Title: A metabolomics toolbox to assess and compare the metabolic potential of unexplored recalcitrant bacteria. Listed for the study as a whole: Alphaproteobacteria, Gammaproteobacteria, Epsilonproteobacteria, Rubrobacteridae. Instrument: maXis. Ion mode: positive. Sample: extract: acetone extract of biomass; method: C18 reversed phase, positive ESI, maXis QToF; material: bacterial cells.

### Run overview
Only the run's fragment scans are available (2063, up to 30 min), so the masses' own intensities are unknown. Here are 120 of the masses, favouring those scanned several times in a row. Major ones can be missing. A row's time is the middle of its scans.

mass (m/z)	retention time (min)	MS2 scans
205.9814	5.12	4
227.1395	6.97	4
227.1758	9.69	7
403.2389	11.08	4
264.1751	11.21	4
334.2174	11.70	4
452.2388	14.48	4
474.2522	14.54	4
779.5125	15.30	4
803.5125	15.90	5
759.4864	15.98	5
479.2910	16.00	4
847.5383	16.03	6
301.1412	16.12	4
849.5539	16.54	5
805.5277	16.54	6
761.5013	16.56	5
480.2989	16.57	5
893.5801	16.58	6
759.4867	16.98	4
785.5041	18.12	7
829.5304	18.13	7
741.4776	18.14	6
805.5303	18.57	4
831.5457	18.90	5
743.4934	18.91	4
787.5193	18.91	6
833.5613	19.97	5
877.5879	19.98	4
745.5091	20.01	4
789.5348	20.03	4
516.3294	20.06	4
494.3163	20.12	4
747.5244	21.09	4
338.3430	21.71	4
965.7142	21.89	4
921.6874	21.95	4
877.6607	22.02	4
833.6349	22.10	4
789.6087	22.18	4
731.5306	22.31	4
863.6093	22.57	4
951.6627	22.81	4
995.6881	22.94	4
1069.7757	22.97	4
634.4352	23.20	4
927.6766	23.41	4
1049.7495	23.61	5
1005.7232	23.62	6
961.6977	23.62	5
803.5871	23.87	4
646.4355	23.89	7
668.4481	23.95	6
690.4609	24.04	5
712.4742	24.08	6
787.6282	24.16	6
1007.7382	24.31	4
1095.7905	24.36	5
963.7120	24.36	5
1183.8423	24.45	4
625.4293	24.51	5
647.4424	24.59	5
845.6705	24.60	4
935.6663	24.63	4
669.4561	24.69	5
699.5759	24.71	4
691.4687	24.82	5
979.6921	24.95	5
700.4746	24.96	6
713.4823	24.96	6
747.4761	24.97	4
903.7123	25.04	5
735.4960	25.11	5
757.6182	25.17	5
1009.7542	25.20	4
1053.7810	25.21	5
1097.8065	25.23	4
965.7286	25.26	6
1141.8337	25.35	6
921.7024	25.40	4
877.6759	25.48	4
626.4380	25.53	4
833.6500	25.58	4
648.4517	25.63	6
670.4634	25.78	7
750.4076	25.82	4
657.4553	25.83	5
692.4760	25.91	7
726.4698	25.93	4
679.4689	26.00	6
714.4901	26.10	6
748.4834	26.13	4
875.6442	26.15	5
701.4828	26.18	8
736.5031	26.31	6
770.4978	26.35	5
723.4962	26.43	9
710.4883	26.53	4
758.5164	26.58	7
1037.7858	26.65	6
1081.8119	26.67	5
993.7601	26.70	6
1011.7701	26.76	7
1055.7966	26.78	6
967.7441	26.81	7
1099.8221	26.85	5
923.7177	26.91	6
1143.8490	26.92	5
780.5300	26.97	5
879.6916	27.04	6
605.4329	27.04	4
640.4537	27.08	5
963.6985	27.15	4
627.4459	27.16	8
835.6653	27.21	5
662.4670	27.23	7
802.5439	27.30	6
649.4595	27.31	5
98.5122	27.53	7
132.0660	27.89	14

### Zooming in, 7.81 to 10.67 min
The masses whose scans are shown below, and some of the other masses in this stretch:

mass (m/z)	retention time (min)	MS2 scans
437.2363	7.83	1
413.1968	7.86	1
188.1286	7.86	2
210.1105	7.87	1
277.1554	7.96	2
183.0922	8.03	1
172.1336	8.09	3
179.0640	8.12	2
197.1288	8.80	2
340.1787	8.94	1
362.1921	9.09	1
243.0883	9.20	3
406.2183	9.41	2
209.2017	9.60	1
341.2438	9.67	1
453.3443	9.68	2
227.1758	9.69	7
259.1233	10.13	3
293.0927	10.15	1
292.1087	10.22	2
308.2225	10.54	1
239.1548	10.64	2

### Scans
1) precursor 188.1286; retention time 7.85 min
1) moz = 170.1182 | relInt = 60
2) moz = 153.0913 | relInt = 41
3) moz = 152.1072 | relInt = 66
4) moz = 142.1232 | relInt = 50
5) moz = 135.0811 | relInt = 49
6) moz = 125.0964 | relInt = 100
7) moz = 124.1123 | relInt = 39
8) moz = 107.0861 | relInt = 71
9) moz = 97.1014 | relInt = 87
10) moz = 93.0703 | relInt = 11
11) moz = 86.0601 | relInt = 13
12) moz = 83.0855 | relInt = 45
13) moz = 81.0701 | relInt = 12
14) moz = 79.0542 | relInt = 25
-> [M+H]+ of C9H17NO3; best candidate, uncertain: 9-amino-9-oxononanoic acid, NC(=O)CCCCCCCC(=O)O. (p = 0.51). Class: Fatty Acyls.
Assigned peaks:
79.0542 = C6H7+
81.0701 = C6H9+
83.0855 = C6H11+
86.0601 = C4H8NO+
93.0703 = C7H9+
97.1014 = C7H13+ loss of C2H5NO3
107.0861 = C8H11+
124.1123 = C8H14N+ loss of CH2O2 + H2O
125.0964 = C8H13O+ loss of CH5NO2
135.0811 = C9H11O+ loss of 2 H2O + NH3
142.1232 = C8H16NO+ loss of CH2O2
152.1072 = C9H14NO+ loss of 2 H2O
153.0913 = C9H13O2+ loss of H2O + NH3
170.1182 = C9H16NO2+ loss of H2O
Structure candidates for C9H17NO3 [M+H]+, most likely first:
9-amino-9-oxononanoic acid, NC(=O)CCCCCCCC(=O)O (51%)
8-amino-7-oxononanoic acid, CC(N)C(=O)CCCCCC(=O)O (7%)
8-amino-2-methyl-8-oxooctanoic acid, CC(CCCCCC(N)=O)C(=O)O (5%)
something else (37%)

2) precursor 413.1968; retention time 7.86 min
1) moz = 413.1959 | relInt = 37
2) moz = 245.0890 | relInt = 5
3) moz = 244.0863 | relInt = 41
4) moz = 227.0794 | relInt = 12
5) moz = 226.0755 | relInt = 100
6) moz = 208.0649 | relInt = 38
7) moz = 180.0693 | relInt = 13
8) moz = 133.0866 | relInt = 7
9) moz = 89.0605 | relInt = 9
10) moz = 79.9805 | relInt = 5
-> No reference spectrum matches. No confident formula. By mass alone: 133.0866 C6H13O3+, 89.0605 C4H9O2+.

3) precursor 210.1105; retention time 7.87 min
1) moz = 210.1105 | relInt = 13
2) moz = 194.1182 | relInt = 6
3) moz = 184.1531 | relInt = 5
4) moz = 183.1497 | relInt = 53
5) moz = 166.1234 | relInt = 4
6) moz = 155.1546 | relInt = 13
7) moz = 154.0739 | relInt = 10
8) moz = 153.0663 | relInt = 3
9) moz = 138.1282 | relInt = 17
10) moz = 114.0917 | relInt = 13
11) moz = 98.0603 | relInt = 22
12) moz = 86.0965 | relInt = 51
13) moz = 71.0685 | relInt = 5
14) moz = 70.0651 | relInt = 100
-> Comes out with scan 1, and together they fit one molecule, C9H17NO3, as [M+H]+ there and [M+Na]+ here. That would make the ion C9H17NNaO3+.
Assigned peaks:
70.0651 = C4H8N+
86.0965 = C5H12N+
98.0603 = C5H8NO+
114.0917 = C6H12NO+ loss of C3H5NaO2
210.1105 = C9H17NNaO3+ (precursor)

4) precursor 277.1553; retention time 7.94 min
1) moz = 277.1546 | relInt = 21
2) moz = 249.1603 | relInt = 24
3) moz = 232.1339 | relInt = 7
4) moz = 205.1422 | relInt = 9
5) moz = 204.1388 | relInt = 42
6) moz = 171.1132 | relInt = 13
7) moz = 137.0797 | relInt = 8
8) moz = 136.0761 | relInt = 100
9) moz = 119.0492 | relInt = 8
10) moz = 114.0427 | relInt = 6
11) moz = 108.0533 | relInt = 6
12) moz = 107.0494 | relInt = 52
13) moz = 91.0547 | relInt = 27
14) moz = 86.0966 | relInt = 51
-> Putatively Cyclo(Tyr-Leu) (C15H20N2O3, [M+H]+): CC(C)CC1NC(=O)C(Cc2ccc(O)cc2)NC1=O Isomers are not excluded. Belongs to Organic acids and derivatives / Carboxylic acids and derivatives.
Assigned peaks:
86.0966 = C5H12N+
91.0547 = C7H7+
107.0494 = C7H7O+
119.0492 = C8H7O+
136.0761 = C8H10NO+
171.1132 = C8H15N2O2+
204.1388 = C13H18NO+ loss of C2H3NO2
232.1339 = C14H18NO2+ loss of CH3NO
249.1603 = C14H21N2O2+ loss of CO
277.1546 = C15H21N2O3+ (precursor)

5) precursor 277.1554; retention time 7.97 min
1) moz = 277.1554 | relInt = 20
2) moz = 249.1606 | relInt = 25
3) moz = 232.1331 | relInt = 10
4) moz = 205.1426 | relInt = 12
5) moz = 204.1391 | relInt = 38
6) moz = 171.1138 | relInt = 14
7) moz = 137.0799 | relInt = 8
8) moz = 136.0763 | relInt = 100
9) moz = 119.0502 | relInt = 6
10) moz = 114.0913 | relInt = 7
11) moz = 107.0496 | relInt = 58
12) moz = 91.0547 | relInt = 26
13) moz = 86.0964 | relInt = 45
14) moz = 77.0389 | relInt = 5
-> Putatively Cyclo(Tyr-Leu) (C15H20N2O3, [M+H]+): CC(C)CC1NC(=O)C(Cc2ccc(O)cc2)NC1=O Regioisomers cannot be ruled out by MS2. Class: Carboxylic acids and derivatives.
Assigned peaks:
86.0964 = C5H12N+
91.0547 = C7H7+
107.0496 = C7H7O+
119.0502 = C8H7O+
136.0763 = C8H10NO+
171.1138 = C8H15N2O2+
204.1391 = C13H18NO+ loss of C2H3NO2
232.1331 = C14H18NO2+ loss of CH3NO
249.1606 = C14H21N2O2+ loss of CO
277.1554 = C15H21N2O3+ (precursor)

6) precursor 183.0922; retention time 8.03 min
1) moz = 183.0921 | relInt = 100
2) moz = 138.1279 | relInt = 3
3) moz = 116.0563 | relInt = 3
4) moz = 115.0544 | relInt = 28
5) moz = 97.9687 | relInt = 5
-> Likely formula C12H10N2 ([M+H]+, ion C12H11N2+). (p = 0.98).
Assigned peaks:
115.0544 = C9H7+ loss of C3H4N2
183.0921 = C12H11N2+ (precursor)
Structure candidates for C12H10N2 [M+H]+, most likely first:
Harman, Cc1nccc2c1[nH]c1ccccc12 (11%)
something else (89%)

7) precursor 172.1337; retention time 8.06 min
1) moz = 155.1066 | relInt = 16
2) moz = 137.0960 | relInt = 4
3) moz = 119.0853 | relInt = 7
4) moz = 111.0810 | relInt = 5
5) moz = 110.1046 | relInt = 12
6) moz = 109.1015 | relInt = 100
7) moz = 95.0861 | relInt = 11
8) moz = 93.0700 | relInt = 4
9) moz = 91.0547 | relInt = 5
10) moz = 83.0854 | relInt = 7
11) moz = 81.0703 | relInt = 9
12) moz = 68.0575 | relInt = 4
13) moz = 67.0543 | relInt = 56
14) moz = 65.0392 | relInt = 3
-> Composition C9H18NO2+; not identified further. (p = 1.00).
Assigned peaks:
67.0543 = C5H7+
81.0703 = C6H9+ loss of C3H9NO2
83.0854 = C6H11+ loss of C3H7NO2
91.0547 = C7H7+
95.0861 = C7H11+ loss of C2H7NO2
109.1015 = C8H13+ loss of CH5NO2
111.0810 = C7H11O+ loss of C2H7NO
119.0853 = C9H11+ loss of 2 H2O + NH3
155.1066 = C9H15O2+ loss of NH3

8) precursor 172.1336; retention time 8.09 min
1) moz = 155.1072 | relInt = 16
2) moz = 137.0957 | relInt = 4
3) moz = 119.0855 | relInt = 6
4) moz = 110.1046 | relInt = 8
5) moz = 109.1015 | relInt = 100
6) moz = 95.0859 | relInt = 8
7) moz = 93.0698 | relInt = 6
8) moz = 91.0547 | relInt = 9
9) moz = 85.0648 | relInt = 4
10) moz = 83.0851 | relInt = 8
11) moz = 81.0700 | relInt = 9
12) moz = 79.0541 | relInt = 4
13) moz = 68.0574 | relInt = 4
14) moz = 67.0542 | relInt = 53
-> Composition C9H18NO2+; not identified further. (p = 1.00).
Assigned peaks:
67.0542 = C5H7+
79.0541 = C6H7+
81.0700 = C6H9+ loss of C3H9NO2
83.0851 = C6H11+ loss of C3H7NO2
91.0547 = C7H7+
93.0698 = C7H9+
95.0859 = C7H11+ loss of C2H7NO2
109.1015 = C8H13+ loss of CH5NO2
119.0855 = C9H11+ loss of 2 H2O + NH3
137.0957 = C9H13O+ loss of H2O + NH3
155.1072 = C9H15O2+ loss of NH3

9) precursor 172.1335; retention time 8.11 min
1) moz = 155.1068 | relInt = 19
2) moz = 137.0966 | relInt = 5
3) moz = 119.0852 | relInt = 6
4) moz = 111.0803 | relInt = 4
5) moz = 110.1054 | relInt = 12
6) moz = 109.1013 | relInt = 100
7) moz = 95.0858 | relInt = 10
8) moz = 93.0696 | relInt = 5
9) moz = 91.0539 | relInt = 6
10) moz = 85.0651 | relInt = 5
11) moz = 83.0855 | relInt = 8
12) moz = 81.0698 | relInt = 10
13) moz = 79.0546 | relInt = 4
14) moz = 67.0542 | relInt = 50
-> Composition C9H18NO2+; not identified further. (p = 1.00).
Assigned peaks:
67.0542 = C5H7+
81.0698 = C6H9+ loss of C3H9NO2
83.0855 = C6H11+ loss of C3H7NO2
85.0651 = C5H9O+ loss of C4H9NO
91.0539 = C7H7+
93.0696 = C7H9+
95.0858 = C7H11+ loss of C2H7NO2
109.1013 = C8H13+ loss of CH5NO2
119.0852 = C9H11+ loss of 2 H2O + NH3
137.0966 = C9H13O+ loss of H2O + NH3
155.1068 = C9H15O2+ loss of NH3

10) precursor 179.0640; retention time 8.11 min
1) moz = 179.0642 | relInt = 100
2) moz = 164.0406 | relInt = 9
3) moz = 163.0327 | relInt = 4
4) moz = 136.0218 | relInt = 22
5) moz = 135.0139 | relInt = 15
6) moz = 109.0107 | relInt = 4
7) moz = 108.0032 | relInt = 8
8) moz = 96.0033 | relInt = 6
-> [M+H]+ of C9H10N2S; best candidate, uncertain: N,N-dimethyl-1,3-benzothiazol-2-amine, CN(C)c1nc2ccccc2s1. (p = 0.65).
Assigned peaks:
96.0033 = C5H4S+•
108.0032 = C6H4S+•
109.0107 = C6H5S+ loss of C3H6N2
135.0139 = C7H5NS+•
136.0218 = C7H6NS+ loss of C2H5N
163.0327 = C8H7N2S+ loss of CH4
164.0406 = C8H8N2S+•
179.0642 = C9H11N2S+ (precursor)
Structure candidates for C9H10N2S [M+H]+, most likely first:
N,N-dimethyl-1,3-benzothiazol-2-amine, CN(C)c1nc2ccccc2s1 (65%)
something else (35%)

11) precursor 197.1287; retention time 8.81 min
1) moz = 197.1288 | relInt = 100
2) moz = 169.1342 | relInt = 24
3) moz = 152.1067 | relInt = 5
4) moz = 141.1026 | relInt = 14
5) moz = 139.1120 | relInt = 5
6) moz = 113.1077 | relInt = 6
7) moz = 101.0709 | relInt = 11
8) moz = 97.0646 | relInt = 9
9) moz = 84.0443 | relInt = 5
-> Composition C10H17N2O2+; not identified further. (p = 0.98).
Assigned peaks:
84.0443 = C4H6NO+
97.0646 = C6H9O+
101.0709 = C4H9N2O+ loss of C6H8O
113.1077 = C6H13N2+ loss of C4H4O2
139.1120 = C9H15O+ loss of CH2N2O
141.1026 = C7H13N2O+ loss of C3H4O
152.1067 = C9H14NO+ loss of CH3NO
169.1342 = C9H17N2O+ loss of CO
197.1288 = C10H17N2O2+ (precursor)

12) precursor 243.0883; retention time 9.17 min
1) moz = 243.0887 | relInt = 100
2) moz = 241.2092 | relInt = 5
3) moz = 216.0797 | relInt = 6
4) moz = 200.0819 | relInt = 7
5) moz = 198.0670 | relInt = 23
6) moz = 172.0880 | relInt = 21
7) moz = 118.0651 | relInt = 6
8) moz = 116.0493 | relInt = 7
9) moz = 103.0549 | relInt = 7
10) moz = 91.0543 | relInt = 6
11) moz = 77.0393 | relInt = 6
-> C12H10N4O2, seen as [M+H]+; assigned to lumichrome, Cc1cc2nc3[nH]c(=O)[nH]c(=O)c3nc2cc1C. (p = 0.91). Class: Pteridines and derivatives.
Assigned peaks:
77.0393 = C6H5+ phenyl
91.0543 = C7H7+
103.0549 = C8H7+
116.0493 = C8H6N+
118.0651 = C8H8N+
172.0880 = C10H10N3+ loss of C2HNO2
198.0670 = C11H8N3O+ loss of CH3NO
200.0819 = C11H10N3O+ loss of HNCO
243.0887 = C12H11N4O2+ (precursor)
Structure candidates for C12H10N4O2 [M+H]+, most likely first:
lumichrome, Cc1cc2nc3[nH]c(=O)[nH]c(=O)c3nc2cc1C (91%)
something else (9%)

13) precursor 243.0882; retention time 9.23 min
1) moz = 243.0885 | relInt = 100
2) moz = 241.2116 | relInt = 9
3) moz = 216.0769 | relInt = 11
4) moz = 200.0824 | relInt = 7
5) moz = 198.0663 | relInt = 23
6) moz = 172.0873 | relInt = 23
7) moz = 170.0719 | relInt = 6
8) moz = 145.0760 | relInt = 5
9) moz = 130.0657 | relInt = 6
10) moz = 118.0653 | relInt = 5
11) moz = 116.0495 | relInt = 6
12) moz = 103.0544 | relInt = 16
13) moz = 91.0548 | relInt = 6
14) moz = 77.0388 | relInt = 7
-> Level 2: lumichrome | C12H10N4O2 | [M+H]+ | c1(=O)[nH]c(=O)c2nc3cc(C)c(C)cc3nc2[nH]1. Belongs to Organoheterocyclic compounds > Pteridines and derivatives.
Assigned peaks:
91.0548 = C7H7+
103.0544 = C8H7+
116.0495 = C8H6N+
118.0653 = C8H8N+
130.0657 = C9H8N+
145.0760 = C9H9N2+ loss of C3H2N2O2
170.0719 = C10H8N3+ loss of C2H3NO2
172.0873 = C10H10N3+ loss of C2HNO2
198.0663 = C11H8N3O+ loss of CH3NO
200.0824 = C11H10N3O+ loss of HNCO
216.0769 = C11H10N3O2+ loss of HCN
243.0885 = C12H11N4O2+ (precursor)

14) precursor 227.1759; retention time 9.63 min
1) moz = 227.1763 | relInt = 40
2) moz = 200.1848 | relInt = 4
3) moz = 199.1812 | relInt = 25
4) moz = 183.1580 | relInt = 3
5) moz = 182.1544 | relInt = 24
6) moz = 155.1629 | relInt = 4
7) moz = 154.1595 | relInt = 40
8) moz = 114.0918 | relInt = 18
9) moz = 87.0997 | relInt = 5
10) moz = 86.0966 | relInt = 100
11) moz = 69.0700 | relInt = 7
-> Composition C12H23N2O2+; not identified further. (p = 1.00). Class: Carboxylic acids and derivatives.
Assigned peaks:
69.0700 = C5H9+
86.0966 = C5H12N+
114.0918 = C6H12NO+
154.1595 = C10H20N+ loss of C2H3NO2
182.1544 = C11H20NO+ loss of CH3NO
199.1812 = C11H23N2O+ loss of CO
227.1763 = C12H23N2O2+ (precursor)

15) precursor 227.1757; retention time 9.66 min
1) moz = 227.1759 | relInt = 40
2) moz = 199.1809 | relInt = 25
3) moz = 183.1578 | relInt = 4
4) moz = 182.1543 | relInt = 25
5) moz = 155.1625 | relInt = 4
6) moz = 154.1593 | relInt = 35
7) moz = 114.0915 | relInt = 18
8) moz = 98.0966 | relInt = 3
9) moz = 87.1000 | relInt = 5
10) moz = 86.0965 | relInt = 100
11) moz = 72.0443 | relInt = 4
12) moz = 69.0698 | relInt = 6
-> Composition C12H23N2O2+; not identified further. (p = 1.00). Class: Carboxylic acids and derivatives.
Assigned peaks:
69.0698 = C5H9+
72.0443 = C3H6NO+
86.0965 = C5H12N+
114.0915 = C6H12NO+
154.1593 = C10H20N+ loss of C2H3NO2
182.1543 = C11H20NO+ loss of CH3NO
199.1809 = C11H23N2O+ loss of CO
227.1759 = C12H23N2O2+ (precursor)

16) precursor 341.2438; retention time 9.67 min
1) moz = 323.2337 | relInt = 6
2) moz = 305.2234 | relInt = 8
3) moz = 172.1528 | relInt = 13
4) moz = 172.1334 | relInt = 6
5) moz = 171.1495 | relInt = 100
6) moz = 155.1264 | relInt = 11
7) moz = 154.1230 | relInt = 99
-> Ion formula probably C18H33N2O4+. (p = 0.79).
Assigned peaks:
154.1230 = C9H16NO+
171.1495 = C9H19N2O+
172.1334 = C9H18NO2+
305.2234 = C18H29N2O2+ loss of 2 H2O
323.2337 = C18H31N2O3+ loss of H2O

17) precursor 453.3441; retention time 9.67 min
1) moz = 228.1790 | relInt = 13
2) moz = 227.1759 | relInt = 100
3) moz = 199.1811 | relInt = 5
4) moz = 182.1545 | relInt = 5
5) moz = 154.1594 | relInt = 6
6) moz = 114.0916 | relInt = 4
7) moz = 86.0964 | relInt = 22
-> Composition C24H45N4O4+; not identified further. (p = 1.00). Class: Carboxylic acids and derivatives.
Assigned peaks:
86.0964 = C5H12N+
154.1594 = C10H20N+
182.1545 = C11H20NO+
199.1811 = C11H23N2O+
227.1759 = C12H23N2O2+

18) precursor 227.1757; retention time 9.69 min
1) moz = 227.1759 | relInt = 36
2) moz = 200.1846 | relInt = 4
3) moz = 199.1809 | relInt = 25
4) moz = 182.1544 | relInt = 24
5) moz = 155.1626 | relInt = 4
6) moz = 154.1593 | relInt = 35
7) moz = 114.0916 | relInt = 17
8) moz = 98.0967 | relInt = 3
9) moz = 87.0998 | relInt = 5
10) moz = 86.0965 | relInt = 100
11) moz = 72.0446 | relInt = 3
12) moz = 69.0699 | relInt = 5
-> Composition C12H23N2O2+; not identified further. (p = 1.00). Class: Carboxylic acids and derivatives.
Assigned peaks:
69.0699 = C5H9+
86.0965 = C5H12N+
114.0916 = C6H12NO+
154.1593 = C10H20N+ loss of C2H3NO2
182.1544 = C11H20NO+ loss of CH3NO
199.1809 = C11H23N2O+ loss of CO
227.1759 = C12H23N2O2+ (precursor)

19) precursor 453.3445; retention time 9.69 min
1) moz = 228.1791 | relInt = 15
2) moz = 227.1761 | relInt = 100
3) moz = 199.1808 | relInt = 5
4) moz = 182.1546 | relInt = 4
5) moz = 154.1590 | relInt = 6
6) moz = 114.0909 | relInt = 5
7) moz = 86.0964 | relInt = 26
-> Composition C24H45N4O4+; not identified further. (p = 1.00). Class: Carboxylic acids and derivatives.
Assigned peaks:
86.0964 = C5H12N+
114.0909 = C6H12NO+
154.1590 = C10H20N+
182.1546 = C11H20NO+
199.1808 = C11H23N2O+
227.1761 = C12H23N2O2+

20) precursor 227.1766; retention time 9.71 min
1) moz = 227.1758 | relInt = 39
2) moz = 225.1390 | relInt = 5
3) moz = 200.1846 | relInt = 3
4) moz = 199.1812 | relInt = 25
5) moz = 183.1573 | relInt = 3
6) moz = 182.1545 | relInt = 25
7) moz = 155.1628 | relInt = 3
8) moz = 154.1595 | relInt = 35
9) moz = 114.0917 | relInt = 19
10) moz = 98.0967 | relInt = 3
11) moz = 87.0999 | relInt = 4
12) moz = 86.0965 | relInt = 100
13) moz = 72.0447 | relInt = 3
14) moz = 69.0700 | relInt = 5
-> Composition C12H23N2O2+; not identified further. (p = 1.00). Class: Carboxylic acids and derivatives.
Assigned peaks:
69.0700 = C5H9+
86.0965 = C5H12N+
114.0917 = C6H12NO+
154.1595 = C10H20N+ loss of C2H3NO2
182.1545 = C11H20NO+ loss of CH3NO
199.1812 = C11H23N2O+ loss of CO
227.1758 = C12H23N2O2+ (precursor)

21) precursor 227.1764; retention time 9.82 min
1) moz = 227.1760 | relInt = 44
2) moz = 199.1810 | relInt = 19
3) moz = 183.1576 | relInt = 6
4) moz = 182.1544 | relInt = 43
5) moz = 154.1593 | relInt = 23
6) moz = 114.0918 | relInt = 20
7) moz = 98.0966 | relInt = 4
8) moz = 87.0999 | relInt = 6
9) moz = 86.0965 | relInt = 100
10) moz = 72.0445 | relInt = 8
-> Composition C12H23N2O2+; not identified further. (p = 1.00). Class: Carboxylic acids and derivatives.
Assigned peaks:
72.0445 = C3H6NO+
86.0965 = C5H12N+
98.0966 = C6H12N+
114.0918 = C6H12NO+
154.1593 = C10H20N+ loss of C2H3NO2
182.1544 = C11H20NO+ loss of CH3NO
199.1810 = C11H23N2O+ loss of CO
227.1760 = C12H23N2O2+ (precursor)

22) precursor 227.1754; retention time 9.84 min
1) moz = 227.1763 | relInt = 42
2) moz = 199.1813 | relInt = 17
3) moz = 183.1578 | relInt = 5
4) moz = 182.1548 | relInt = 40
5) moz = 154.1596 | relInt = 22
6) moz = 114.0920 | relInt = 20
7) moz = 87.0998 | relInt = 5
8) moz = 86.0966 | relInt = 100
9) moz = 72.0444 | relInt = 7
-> Composition C12H23N2O2+; not identified further. (p = 1.00). Class: Carboxylic acids and derivatives.
Assigned peaks:
72.0444 = C3H6NO+
86.0966 = C5H12N+
114.0920 = C6H12NO+
154.1596 = C10H20N+ loss of C2H3NO2
182.1548 = C11H20NO+ loss of CH3NO
199.1813 = C11H23N2O+ loss of CO
227.1763 = C12H23N2O2+ (precursor)

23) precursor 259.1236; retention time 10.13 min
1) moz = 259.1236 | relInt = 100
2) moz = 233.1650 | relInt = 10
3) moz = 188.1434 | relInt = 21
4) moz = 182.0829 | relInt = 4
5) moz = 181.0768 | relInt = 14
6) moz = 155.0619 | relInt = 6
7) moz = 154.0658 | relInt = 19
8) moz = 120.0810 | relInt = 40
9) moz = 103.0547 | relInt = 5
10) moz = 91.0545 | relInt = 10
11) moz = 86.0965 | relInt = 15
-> Likely formula C18H14N2 ([M+H]+, ion C18H15N2+). (p = 0.98).
Assigned peaks:
91.0545 = C7H7+
103.0547 = C8H7+
120.0810 = C8H10N+
154.0658 = C11H8N+
181.0768 = C12H9N2+ loss of C6H6
259.1236 = C18H15N2+ (precursor)
Structure candidates for C18H14N2 [M+H]+, most likely first:
1-benzyl-9H-pyrido[3,4-b]indole, c1ccc(Cc2nccc3c2[nH]c2ccccc23)cc1 (15%)
Marinoquinoline C, c1ccc(Cc2nc3ccccc3c3cc[nH]c23)cc1 (9%)
something else (76%)

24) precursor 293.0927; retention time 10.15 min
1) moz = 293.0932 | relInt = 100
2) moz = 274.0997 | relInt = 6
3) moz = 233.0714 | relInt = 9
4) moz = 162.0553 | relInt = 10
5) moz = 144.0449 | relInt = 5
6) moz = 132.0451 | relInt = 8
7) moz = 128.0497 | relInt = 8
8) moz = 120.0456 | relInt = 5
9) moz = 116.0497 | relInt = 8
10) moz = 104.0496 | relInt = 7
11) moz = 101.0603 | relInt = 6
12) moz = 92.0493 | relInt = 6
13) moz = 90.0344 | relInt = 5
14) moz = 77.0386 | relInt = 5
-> Ion formula probably C17H13N2O3+. (p = 0.86).
Assigned peaks:
77.0386 = C6H5+
90.0344 = C6H4N+
92.0493 = C6H6N+
104.0496 = C7H6N+
116.0497 = C8H6N+
120.0456 = C7H6NO+
128.0497 = C9H6N+
132.0451 = C8H6NO+
144.0449 = C9H6NO+
162.0553 = C9H8NO2+
233.0714 = C15H9N2O+ loss of C2H4O2
293.0932 = C17H13N2O3+ (precursor)
Structure candidates for C17H12N2O3 [M+H]+, most likely first:
3-(1,2-benzoxazol-3-yl)-1-phenylpyrrolidine-2,5-dione, O=C1CC(c2noc3ccccc23)C(=O)N1c1ccccc1 (14%)
O=C(NC(=O)c1cc(O)nc2ccccc12)c1ccccc1 (4%)
O=C1C2ON=C(c3ccccc3)C2C(=O)N1c1ccccc1 (3%)
something else (79%)

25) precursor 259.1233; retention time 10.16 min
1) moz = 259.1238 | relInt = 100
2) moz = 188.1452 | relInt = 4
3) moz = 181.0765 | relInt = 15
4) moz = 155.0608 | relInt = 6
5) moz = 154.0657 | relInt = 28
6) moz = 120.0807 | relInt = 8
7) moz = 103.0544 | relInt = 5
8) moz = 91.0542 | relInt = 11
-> Likely formula C18H14N2 ([M+H]+, ion C18H15N2+). (p = 0.96).
Assigned peaks:
91.0542 = C7H7+
103.0544 = C8H7+
120.0807 = C8H10N+
154.0657 = C11H8N+
155.0608 = C10H7N2+
181.0765 = C12H9N2+ loss of C6H6
259.1238 = C18H15N2+ (precursor)
Structure candidates for C18H14N2 [M+H]+, most likely first:
1-benzyl-9H-pyrido[3,4-b]indole, c1ccc(Cc2nccc3c2[nH]c2ccccc23)cc1 (10%)
Marinoquinoline C, c1ccc(Cc2nc3ccccc3c3cc[nH]c23)cc1 (3%)
something else (87%)

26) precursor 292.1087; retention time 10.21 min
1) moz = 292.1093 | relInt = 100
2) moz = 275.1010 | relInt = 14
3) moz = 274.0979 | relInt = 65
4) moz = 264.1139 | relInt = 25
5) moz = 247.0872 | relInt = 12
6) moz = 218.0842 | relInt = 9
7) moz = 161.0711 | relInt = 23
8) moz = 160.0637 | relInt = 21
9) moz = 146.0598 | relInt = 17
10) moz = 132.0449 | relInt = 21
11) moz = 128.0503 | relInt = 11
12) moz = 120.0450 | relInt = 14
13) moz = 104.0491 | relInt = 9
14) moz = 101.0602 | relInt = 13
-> Likely formula C17H13N3O2 ([M+H]+, ion C17H14N3O2+). (p = 0.98). Class: Diazanaphthalenes.
Assigned peaks:
104.0491 = C7H6N+
120.0450 = C7H6NO+
128.0503 = C9H6N+
132.0449 = C8H6NO+
146.0598 = C9H8NO+
160.0637 = C9H8N2O+•
161.0711 = C9H9N2O+
218.0842 = C15H10N2+•
247.0872 = C16H11N2O+ loss of CH3NO
264.1139 = C16H14N3O+ loss of CO
274.0979 = C17H12N3O+ loss of H2O
292.1093 = C17H14N3O2+ (precursor)
Structure candidates for C17H13N3O2 [M+H]+, most likely first:
O=C1Nc2ccccc2C1Cc1nc2ccccc2c(=O)[nH]1 (in silico) (13%)
O=c1c2ccccc2nc2n1C1Nc3ccccc3C1(O)C2 (8%)
something else (79%)

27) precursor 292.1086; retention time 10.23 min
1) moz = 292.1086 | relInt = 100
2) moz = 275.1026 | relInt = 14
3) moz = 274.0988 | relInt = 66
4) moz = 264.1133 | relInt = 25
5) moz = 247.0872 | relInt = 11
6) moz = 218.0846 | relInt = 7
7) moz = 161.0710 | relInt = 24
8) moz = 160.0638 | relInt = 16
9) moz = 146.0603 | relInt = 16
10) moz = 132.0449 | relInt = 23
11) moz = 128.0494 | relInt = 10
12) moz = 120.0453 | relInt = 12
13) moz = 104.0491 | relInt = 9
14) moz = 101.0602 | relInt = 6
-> Likely formula C17H13N3O2 ([M+H]+, ion C17H14N3O2+). (p = 0.96). Class: Diazanaphthalenes.
Assigned peaks:
104.0491 = C7H6N+
120.0453 = C7H6NO+
128.0494 = C9H6N+
132.0449 = C8H6NO+
146.0603 = C9H8NO+
160.0638 = C9H8N2O+•
161.0710 = C9H9N2O+
218.0846 = C15H10N2+•
247.0872 = C16H11N2O+ loss of CH3NO
264.1133 = C16H14N3O+ loss of CO
274.0988 = C17H12N3O+ loss of H2O
292.1086 = C17H14N3O2+ (precursor)
Structure candidates for C17H13N3O2 [M+H]+, most likely first:
O=C1Nc2ccccc2C1Cc1nc2ccccc2c(=O)[nH]1 (in silico) (16%)
O=c1c2ccccc2nc2n1C1Nc3ccccc3C1(O)C2 (5%)
something else (79%)

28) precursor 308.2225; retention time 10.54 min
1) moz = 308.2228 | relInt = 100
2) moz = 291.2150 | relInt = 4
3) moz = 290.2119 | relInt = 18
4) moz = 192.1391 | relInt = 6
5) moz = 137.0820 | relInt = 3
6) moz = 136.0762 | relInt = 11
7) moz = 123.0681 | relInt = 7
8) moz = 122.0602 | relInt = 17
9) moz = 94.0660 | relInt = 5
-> Likely formula C18H29NO3 ([M+H]+, ion C18H30NO3+). (p = 0.97).
Assigned peaks:
94.0660 = C6H8N+
122.0602 = C7H8NO+
123.0681 = C7H9NO+•
136.0762 = C8H10NO+
192.1391 = C12H18NO+
290.2119 = C18H28NO2+ loss of H2O
308.2228 = C18H30NO3+ (precursor)
Structure candidates for C18H29NO3 [M+H]+, most likely first:
1-hydroxy-12-(5-hydroxy-6-methylpyridin-2-yl)dodecan-6-one, Cc1nc(CCCCCCC(=O)CCCCCO)ccc1O (18%)
Cc1ccc(O)c(CCCCCCCCCCCC(=O)O)n1 (in silico) (4%)
something else (78%)

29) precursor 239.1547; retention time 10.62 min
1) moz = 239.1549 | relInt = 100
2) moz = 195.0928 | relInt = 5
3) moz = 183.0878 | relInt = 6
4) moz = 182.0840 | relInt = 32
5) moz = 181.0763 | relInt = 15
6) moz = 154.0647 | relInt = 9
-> Composition C16H19N2+; not identified further. (p = 1.00).
Assigned peaks:
154.0647 = C11H8N+ loss of C5H11N
181.0763 = C12H9N2+ loss of C4H10
182.0840 = C12H10N2+•
195.0928 = C13H11N2+ loss of C3H8
239.1549 = C16H19N2+ (precursor)

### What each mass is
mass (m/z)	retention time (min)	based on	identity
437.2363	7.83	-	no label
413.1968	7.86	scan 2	no label
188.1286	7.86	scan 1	tentatively 9-amino-9-oxononanoic acid, C9H17NO3 [M+H]+
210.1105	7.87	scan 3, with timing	probably [M+Na]+ of the molecule that gives 188.1286 (tentatively 9-amino-9-oxononanoic acid)
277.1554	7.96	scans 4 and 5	putatively Cyclo(Tyr-Leu) or an isomer, C15H20N2O3 [M+H]+
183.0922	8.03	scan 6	probably C12H10N2 [M+H]+
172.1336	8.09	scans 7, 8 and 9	C9H18NO2+
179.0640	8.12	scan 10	tentatively N,N-dimethyl-1,3-benzothiazol-2-amine, C9H10N2S [M+H]+, usually a lab contaminant
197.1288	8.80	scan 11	C10H17N2O2+
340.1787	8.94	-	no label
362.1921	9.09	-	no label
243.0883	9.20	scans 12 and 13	lumichrome, C12H10N4O2 [M+H]+
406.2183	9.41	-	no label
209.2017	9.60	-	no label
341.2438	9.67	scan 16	tentatively C18H33N2O4+
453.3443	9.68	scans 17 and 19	C24H45N4O4+
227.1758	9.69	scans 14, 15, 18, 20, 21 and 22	C12H23N2O2+
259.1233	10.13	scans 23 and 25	probably C18H14N2 [M+H]+
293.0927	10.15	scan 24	tentatively C17H13N2O3+
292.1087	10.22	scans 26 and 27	probably C17H13N3O2 [M+H]+
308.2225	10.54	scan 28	probably C18H29NO3 [M+H]+
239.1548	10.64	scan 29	C16H19N2+

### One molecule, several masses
- At 7.86 min, 2 masses probably come from one molecule, tentatively 9-amino-9-oxononanoic acid (C9H17NO3): 188.1286 [M+H]+ and 210.1105 [M+Na]+.